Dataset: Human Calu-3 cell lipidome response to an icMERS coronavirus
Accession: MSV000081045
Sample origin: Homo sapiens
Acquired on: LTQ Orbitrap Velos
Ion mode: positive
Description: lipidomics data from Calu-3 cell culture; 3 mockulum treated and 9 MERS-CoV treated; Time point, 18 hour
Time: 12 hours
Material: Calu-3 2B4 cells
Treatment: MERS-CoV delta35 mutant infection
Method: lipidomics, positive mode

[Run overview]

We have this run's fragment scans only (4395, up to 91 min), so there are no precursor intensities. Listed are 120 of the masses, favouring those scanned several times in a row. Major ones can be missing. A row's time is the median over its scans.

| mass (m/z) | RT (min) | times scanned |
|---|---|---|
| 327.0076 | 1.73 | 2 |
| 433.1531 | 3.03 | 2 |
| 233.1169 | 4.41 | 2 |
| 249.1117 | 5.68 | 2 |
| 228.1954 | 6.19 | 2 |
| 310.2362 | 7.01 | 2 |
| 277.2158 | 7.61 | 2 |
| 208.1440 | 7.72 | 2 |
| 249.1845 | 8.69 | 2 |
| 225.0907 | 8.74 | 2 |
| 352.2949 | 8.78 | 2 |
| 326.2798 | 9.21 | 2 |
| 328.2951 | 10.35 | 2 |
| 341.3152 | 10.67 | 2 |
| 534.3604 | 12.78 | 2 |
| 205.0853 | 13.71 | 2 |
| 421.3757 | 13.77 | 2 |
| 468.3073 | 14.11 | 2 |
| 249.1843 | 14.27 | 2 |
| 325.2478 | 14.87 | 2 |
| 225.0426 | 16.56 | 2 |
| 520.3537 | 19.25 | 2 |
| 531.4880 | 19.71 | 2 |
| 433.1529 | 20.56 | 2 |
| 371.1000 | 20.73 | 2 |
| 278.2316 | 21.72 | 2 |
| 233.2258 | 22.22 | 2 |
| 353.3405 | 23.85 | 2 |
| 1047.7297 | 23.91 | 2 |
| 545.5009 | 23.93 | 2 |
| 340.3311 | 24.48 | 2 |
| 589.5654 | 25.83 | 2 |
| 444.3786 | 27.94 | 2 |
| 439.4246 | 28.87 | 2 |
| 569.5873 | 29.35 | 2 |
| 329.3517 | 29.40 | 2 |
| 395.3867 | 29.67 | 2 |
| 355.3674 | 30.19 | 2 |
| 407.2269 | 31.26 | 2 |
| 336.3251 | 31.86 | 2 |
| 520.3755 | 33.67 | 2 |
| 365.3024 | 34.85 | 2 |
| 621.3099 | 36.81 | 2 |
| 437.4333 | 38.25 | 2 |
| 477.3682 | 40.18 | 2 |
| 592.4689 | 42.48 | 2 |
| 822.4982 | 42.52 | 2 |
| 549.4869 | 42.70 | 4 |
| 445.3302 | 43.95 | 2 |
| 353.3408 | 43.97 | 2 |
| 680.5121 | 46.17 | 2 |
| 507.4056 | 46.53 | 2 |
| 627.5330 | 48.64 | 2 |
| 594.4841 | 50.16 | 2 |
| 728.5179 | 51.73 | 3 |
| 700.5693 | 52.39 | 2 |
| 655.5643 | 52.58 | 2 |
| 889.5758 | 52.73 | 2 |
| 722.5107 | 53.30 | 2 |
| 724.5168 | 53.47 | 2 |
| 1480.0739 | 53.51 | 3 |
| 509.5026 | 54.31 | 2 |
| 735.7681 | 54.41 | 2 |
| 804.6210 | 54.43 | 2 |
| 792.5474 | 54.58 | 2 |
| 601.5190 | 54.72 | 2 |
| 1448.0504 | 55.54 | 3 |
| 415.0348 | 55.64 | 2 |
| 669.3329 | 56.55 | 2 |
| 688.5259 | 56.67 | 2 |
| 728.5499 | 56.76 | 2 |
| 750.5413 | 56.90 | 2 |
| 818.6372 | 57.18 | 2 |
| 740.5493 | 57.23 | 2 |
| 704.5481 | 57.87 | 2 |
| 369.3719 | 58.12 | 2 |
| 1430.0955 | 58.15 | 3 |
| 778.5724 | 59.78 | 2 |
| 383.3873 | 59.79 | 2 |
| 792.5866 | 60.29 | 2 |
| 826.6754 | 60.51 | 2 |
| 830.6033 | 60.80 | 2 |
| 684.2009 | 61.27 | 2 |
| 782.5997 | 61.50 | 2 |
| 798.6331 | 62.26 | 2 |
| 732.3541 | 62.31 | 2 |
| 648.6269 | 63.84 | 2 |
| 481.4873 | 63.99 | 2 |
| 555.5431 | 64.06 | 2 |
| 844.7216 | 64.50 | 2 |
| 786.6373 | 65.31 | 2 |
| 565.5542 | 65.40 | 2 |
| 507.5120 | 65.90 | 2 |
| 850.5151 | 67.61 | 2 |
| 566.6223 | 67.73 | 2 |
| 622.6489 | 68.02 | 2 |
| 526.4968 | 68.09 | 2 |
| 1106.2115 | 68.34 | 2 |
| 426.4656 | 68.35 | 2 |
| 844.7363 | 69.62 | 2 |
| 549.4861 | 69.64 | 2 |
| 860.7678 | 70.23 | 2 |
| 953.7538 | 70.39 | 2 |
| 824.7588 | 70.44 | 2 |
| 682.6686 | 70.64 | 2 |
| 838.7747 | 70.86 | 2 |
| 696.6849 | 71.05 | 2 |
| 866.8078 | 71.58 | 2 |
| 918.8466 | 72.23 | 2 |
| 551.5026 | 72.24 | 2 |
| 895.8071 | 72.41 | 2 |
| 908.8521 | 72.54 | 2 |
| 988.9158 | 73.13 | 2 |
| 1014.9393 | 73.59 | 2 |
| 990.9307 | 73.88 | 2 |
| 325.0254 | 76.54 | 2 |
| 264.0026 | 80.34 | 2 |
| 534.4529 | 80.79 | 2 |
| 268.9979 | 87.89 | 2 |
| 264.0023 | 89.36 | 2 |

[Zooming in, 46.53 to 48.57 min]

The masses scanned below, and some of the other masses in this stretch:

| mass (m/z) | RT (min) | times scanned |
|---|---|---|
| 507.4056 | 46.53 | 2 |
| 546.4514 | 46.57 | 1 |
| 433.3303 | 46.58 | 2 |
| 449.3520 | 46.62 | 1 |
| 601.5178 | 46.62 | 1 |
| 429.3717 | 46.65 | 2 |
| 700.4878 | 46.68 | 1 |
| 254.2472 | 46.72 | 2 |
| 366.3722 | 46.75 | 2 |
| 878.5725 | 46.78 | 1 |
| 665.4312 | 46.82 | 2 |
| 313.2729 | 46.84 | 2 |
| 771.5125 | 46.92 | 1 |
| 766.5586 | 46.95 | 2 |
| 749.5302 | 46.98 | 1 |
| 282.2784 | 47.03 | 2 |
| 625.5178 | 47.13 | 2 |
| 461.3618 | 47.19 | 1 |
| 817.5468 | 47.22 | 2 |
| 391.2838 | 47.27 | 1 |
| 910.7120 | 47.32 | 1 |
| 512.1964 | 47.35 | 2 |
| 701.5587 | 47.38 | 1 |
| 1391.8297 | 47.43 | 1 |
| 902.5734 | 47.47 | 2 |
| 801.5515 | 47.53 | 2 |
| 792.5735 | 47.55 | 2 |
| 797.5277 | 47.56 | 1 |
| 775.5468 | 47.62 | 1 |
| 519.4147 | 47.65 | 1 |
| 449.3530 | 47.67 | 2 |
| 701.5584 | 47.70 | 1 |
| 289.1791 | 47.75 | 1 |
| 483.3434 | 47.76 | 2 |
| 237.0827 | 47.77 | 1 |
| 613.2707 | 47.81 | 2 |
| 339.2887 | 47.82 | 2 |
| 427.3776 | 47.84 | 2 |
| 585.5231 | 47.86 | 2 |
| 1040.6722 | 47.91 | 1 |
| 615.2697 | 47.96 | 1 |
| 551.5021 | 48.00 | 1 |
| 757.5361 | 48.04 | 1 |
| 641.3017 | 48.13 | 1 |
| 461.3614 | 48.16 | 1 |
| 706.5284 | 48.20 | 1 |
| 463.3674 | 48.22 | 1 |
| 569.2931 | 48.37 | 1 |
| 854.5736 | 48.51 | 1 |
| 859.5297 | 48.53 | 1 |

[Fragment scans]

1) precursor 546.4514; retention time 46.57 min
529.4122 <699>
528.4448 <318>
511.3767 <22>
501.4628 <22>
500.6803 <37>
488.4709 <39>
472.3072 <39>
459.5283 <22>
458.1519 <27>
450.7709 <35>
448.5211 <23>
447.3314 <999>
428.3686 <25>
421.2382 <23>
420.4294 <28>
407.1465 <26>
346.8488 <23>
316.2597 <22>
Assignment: Tentative composition C34H60NO4+. This scan alone may not settle the call.

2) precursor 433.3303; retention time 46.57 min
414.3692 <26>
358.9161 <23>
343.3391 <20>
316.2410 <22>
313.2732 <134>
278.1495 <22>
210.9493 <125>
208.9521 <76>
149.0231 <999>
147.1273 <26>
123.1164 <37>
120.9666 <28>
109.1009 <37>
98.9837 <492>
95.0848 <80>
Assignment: Tentative composition C27H45O4+.
Peaks:
313.2732 C19H37O3+ (C8H8O lost)
149.0231 C8H5O3+
95.0848 C7H11+
Candidates for C27H44O4 [M+H]+, with the chance of each:
0.16 2-O-decyl 1-O-nonyl benzene-1,2-dicarboxylate, CCCCCCCCCCOC(=O)c1ccccc1C(=O)OCCCCCCCCC
0.84 none of these

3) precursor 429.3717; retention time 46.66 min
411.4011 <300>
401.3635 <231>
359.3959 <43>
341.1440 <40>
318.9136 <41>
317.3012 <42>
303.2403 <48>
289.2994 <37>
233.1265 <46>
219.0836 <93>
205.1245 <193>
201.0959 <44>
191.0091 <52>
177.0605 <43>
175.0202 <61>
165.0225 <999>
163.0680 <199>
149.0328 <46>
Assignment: Composition C29H49O2+; not identified further. This scan alone may not settle the call. Some main peaks are unassigned, so the spectrum may be mixed.

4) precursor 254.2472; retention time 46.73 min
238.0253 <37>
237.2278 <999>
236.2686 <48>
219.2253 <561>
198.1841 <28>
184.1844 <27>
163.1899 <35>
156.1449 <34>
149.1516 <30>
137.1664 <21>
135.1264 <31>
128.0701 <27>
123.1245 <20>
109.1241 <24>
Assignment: Composition C16H32NO+; not identified further. This scan alone may not settle the call. Some main peaks are unassigned, so the spectrum may be mixed.

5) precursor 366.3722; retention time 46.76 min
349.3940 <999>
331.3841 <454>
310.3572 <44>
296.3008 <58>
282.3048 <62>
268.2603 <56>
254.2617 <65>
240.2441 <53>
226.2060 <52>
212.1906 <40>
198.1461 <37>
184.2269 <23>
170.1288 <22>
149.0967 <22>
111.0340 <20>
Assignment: Tentative composition C24H48NO+. This scan alone may not settle the call. Some main peaks are unassigned, so the spectrum may be mixed.

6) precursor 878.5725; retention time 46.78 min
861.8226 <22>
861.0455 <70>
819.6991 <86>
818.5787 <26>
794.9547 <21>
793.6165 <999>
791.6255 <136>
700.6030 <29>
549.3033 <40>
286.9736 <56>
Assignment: Tentative composition C45H85NO13P+. Another ion of the same compound would help confirm this. Some main peaks are unassigned, so the spectrum may be mixed.

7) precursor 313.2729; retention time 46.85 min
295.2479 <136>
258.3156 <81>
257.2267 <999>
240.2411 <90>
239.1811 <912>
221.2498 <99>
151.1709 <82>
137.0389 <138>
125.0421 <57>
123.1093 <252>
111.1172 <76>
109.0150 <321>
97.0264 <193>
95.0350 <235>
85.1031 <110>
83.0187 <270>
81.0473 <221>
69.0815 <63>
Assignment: Small ions: 111.1172 C8H15+, 95.0350 C3H3N4+.

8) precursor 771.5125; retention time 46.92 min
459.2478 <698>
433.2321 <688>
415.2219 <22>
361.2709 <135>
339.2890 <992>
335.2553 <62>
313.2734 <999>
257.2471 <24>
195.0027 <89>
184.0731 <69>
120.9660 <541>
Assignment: Tentative composition C40H77NaO10P+.
Peaks:
459.2478 C21H41NaO7P+
433.2321 C19H39NaO7P+
361.2709 C21H38NaO3+
339.2890 C21H39O3+
335.2553 C19H36NaO3+
313.2734 C19H37O3+
195.0027 C3H9NaO6P+

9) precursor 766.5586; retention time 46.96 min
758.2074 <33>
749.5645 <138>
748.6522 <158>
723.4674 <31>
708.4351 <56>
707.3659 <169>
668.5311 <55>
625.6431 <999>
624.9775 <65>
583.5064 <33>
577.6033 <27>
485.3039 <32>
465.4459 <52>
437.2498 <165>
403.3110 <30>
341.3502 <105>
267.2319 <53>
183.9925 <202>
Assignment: Tentative composition C40H81NO10P+. Some main peaks are unassigned, so the spectrum may be mixed.

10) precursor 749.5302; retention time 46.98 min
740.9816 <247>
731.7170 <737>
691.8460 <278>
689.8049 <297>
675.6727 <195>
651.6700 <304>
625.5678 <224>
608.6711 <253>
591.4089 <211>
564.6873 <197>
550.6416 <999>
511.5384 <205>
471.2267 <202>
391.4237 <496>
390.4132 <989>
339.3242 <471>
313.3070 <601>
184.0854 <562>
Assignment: Tentative composition C40H78O10P+. This scan alone may not settle the call. Some main peaks are unassigned, so the spectrum may be mixed.

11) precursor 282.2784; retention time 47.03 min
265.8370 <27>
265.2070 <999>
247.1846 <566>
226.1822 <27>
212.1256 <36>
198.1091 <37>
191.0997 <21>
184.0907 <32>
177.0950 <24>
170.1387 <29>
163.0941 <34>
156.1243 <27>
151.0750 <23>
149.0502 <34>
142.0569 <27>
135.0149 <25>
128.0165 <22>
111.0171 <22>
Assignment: Tentative composition C18H36NO+. Some main peaks are unassigned, so the spectrum may be mixed.

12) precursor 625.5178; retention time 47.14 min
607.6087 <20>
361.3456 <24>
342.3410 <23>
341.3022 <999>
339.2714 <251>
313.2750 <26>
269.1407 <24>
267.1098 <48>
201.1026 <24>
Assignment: Tentative composition C41H69O4+. This scan alone may not settle the call.

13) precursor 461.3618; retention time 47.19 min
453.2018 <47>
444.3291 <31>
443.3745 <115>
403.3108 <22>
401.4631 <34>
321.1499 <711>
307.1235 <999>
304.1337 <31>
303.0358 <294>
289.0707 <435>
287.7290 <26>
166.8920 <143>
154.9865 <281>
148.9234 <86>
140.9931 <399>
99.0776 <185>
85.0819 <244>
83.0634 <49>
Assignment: Tentative composition C29H49O4+. This scan alone may not settle the call. Some main peaks are unassigned, so the spectrum may be mixed.

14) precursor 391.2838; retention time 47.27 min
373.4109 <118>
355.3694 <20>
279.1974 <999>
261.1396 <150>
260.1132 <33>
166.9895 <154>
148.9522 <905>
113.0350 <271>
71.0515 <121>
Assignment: Tentative composition C24H39O4+. This scan alone may not settle the call. Some main peaks are unassigned, so the spectrum may be mixed.

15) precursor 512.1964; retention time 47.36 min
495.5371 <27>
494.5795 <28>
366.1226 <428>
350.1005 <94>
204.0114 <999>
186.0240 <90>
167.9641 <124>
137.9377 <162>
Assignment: Tentatively globo-H, CC(=O)NC1C(O)OC(CO)C(O)C1OC1OC(CO)C(O)C(O)C1OC1OC(C)C(O)C(O)C1O or a related isomer (C20H35NO15, [M+H-H2O]+). This scan alone may not settle the call.
Peaks:
366.1226 C10H24NO13+ (C10H10O lost)
186.0240 C3H8NO8+
Candidates for C20H35NO15 [M+H-H2O]+, with the chance of each:
0.28 globo-H, CC(=O)NC1C(O)OC(CO)C(O)C1OC1OC(CO)C(O)C(O)C1OC1OC(C)C(O)C(O)C1O
0.07 Glycan Le-X Trisaccharide, CC(=O)NC1C(O)OC(CO)C(OC2OC(CO)C(O)C(O)C2O)C1OC1OC(C)C(O)C(O)C1O
0.05 Glycan Le-A Trisaccharide, CC(=O)NC1C(O)OC(CO)C(OC2OC(C)C(O)C(O)C2O)C1OC1OC(CO)C(O)C(O)C1O
0.60 none of these

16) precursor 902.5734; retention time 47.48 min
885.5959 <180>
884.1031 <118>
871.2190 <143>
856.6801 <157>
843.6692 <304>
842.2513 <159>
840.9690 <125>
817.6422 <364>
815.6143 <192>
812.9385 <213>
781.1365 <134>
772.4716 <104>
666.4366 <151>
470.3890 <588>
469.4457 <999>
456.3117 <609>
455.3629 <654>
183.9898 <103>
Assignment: Tentative composition C47H85NO13P+.

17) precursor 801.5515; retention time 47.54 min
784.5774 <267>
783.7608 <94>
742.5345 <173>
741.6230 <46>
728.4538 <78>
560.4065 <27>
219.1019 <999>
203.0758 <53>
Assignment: Tentative composition C48H73N4O6+. Another ion of the same compound would help confirm this.
Peaks:
219.1019 C13H15O3+

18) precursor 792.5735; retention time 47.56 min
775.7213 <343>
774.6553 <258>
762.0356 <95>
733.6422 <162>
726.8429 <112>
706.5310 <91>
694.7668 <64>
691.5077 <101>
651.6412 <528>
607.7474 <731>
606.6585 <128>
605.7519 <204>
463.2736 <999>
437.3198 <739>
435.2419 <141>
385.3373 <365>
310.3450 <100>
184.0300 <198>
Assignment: Composition C42H83NO10P+; not identified further. This scan alone may not settle the call.

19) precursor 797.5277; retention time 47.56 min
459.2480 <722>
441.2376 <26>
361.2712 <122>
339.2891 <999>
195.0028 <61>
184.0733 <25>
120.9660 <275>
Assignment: Tentative composition C42H79NaO10P+.
Peaks:
459.2480 C21H41NaO7P+
361.2712 C21H38NaO3+
339.2891 C21H39O3+
195.0028 C3H9NaO6P+

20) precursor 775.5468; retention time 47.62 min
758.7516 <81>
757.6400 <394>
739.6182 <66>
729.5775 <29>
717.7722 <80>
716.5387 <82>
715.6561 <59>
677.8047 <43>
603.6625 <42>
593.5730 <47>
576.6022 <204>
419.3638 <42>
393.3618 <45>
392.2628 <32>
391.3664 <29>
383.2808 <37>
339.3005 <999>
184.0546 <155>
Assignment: Tentative composition C42H80O10P+. This scan alone may not settle the call. Some main peaks are unassigned, so the spectrum may be mixed.

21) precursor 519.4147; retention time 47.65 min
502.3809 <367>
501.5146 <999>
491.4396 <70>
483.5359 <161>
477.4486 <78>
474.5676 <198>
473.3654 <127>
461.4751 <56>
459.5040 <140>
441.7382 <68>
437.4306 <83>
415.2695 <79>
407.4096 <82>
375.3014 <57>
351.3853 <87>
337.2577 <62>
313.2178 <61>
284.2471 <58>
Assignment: Tentative composition C31H55N2O4+. This scan alone may not settle the call.

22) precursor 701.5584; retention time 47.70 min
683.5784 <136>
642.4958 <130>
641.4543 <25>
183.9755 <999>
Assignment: Tentative composition C39H78N2O6P+. This scan alone may not settle the call.

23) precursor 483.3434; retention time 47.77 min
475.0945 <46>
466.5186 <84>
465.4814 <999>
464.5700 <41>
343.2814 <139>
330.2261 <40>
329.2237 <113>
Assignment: Composition C29H48NaO4+; not identified further. This scan alone may not settle the call.

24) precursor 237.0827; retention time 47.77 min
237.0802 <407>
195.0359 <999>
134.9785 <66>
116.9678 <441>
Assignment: Reads as inorganic or metal-containing ion.

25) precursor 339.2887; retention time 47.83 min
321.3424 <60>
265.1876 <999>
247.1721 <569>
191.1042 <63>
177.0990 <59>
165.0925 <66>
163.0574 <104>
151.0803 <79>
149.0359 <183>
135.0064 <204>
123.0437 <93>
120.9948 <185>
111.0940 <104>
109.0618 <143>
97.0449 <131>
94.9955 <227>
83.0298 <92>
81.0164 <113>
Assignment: Composition C21H39O3+; not identified further. This scan alone may not settle the call.

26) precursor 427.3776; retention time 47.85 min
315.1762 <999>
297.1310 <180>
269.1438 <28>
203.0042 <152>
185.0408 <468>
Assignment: Composition C26H51O4+; not identified further. This scan alone may not settle the call. Some main peaks are unassigned, so the spectrum may be mixed.

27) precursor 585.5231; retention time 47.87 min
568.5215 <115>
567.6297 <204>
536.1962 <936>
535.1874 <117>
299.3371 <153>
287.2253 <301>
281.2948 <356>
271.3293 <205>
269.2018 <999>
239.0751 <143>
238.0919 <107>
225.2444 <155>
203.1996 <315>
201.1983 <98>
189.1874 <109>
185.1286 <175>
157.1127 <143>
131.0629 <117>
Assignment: Tentative composition C39H69O3+. This scan alone may not settle the call. Some main peaks are unassigned, so the spectrum may be mixed.

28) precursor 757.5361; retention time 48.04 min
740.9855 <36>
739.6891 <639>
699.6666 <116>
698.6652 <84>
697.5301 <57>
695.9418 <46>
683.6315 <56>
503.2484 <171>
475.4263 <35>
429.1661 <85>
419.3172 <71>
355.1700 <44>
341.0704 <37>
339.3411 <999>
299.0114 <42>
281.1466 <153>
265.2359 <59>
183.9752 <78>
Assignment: Tentative composition C42H78O9P+. This scan alone may not settle the call. Some main peaks are unassigned, so the spectrum may be mixed.

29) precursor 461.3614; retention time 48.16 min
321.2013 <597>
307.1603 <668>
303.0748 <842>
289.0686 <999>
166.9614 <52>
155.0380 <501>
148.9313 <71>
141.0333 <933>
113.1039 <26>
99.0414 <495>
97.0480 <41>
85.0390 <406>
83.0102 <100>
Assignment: Composition C29H49O4+; not identified further. This scan alone may not settle the call. Some main peaks are unassigned, so the spectrum may be mixed.

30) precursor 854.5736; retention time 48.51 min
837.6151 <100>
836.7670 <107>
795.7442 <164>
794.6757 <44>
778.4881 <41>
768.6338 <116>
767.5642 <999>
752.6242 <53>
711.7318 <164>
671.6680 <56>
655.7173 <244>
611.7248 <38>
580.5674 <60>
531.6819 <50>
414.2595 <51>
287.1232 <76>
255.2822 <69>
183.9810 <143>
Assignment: Tentative composition C43H85NO13P+.

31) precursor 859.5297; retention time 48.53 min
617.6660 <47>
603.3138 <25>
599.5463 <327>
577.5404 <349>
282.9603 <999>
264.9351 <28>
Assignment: A weak lead: PI 34:1, C43H81O13P, [M+Na]+. This scan alone may not settle the call.

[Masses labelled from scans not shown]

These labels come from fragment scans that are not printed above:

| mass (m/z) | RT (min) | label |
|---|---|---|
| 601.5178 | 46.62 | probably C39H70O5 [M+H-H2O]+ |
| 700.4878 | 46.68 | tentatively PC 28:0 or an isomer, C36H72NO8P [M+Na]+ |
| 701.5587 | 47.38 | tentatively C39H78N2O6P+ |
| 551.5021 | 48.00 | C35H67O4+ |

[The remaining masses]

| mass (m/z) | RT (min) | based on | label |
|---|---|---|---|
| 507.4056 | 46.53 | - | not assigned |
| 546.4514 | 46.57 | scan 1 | tentatively C34H60NO4+ |
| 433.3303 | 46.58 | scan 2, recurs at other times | tentatively C27H45O4+ (perhaps background, or a peak's tail) |
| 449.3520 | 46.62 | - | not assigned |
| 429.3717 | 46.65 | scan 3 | probably C29H49O2+ (the spectrum may be mixed) |
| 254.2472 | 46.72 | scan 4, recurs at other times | probably C16H32NO+ (the spectrum may be mixed) (perhaps background, or a peak's tail) |
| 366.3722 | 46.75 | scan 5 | tentatively C24H48NO+ (the spectrum may be mixed) |
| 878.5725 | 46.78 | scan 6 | tentatively C45H85NO13P+ (the spectrum may be mixed) |
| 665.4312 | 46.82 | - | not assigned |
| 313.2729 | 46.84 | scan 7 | not assigned |
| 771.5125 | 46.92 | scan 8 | tentatively C40H77NaO10P+ |
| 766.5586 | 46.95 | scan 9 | tentatively C40H81NO10P+ (the spectrum may be mixed) |
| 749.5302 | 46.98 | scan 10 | tentatively C40H78O10P+ (the spectrum may be mixed) |
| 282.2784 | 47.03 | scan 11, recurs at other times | tentatively C18H36NO+ (the spectrum may be mixed) (perhaps background, or a peak's tail) |
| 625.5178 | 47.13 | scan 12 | tentatively C41H69O4+ |
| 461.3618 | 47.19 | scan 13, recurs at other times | tentatively C29H49O4+ (the spectrum may be mixed) (perhaps background, or a peak's tail) |
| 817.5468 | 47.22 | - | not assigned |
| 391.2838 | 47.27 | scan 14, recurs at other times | tentatively C24H39O4+ (the spectrum may be mixed) (perhaps background, or a peak's tail) |
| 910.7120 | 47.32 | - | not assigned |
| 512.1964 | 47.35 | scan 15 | tentatively globo-H or an isomer, C20H35NO15 [M+H-H2O]+ |
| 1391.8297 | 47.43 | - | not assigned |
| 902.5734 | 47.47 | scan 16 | tentatively C47H85NO13P+ |
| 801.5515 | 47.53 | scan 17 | tentatively C48H73N4O6+ |
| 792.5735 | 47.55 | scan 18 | probably C42H83NO10P+ |
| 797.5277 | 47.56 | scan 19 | tentatively C42H79NaO10P+ |
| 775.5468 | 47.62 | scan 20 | tentatively C42H80O10P+ (the spectrum may be mixed) |
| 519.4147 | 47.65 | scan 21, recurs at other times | tentatively C31H55N2O4+ (perhaps background, or a peak's tail) |
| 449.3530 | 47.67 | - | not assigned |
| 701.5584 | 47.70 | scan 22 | tentatively C39H78N2O6P+ |
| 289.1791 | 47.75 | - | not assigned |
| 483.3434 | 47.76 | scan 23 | probably C29H48NaO4+ |
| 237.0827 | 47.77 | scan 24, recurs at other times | probably an inorganic or metal-containing ion (perhaps background, or a peak's tail) |
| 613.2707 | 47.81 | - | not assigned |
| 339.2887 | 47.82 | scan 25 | probably C21H39O3+ |
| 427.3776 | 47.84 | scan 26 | probably C26H51O4+ (the spectrum may be mixed) |
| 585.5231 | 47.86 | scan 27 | tentatively C39H69O3+ (the spectrum may be mixed) |
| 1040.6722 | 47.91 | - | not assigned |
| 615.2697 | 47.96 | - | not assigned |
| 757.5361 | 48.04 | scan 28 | tentatively C42H78O9P+ (the spectrum may be mixed) |
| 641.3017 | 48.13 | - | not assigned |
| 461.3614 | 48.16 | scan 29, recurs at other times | probably C29H49O4+ (the spectrum may be mixed) (perhaps background, or a peak's tail) |
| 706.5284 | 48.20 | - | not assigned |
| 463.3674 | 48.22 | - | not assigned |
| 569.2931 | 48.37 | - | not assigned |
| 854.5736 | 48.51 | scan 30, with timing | probably [M+NH4]+ of the molecule that gives 859.5297 (tentatively PI 34:1) |
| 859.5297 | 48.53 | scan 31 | tentatively PI 34:1, C43H81O13P [M+Na]+ |

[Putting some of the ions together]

- At 48.53 min, 2 masses probably come from one molecule, tentatively PI 34:1 (C43H81O13P): 859.5297 [M+Na]+ and 854.5736 [M+NH4]+.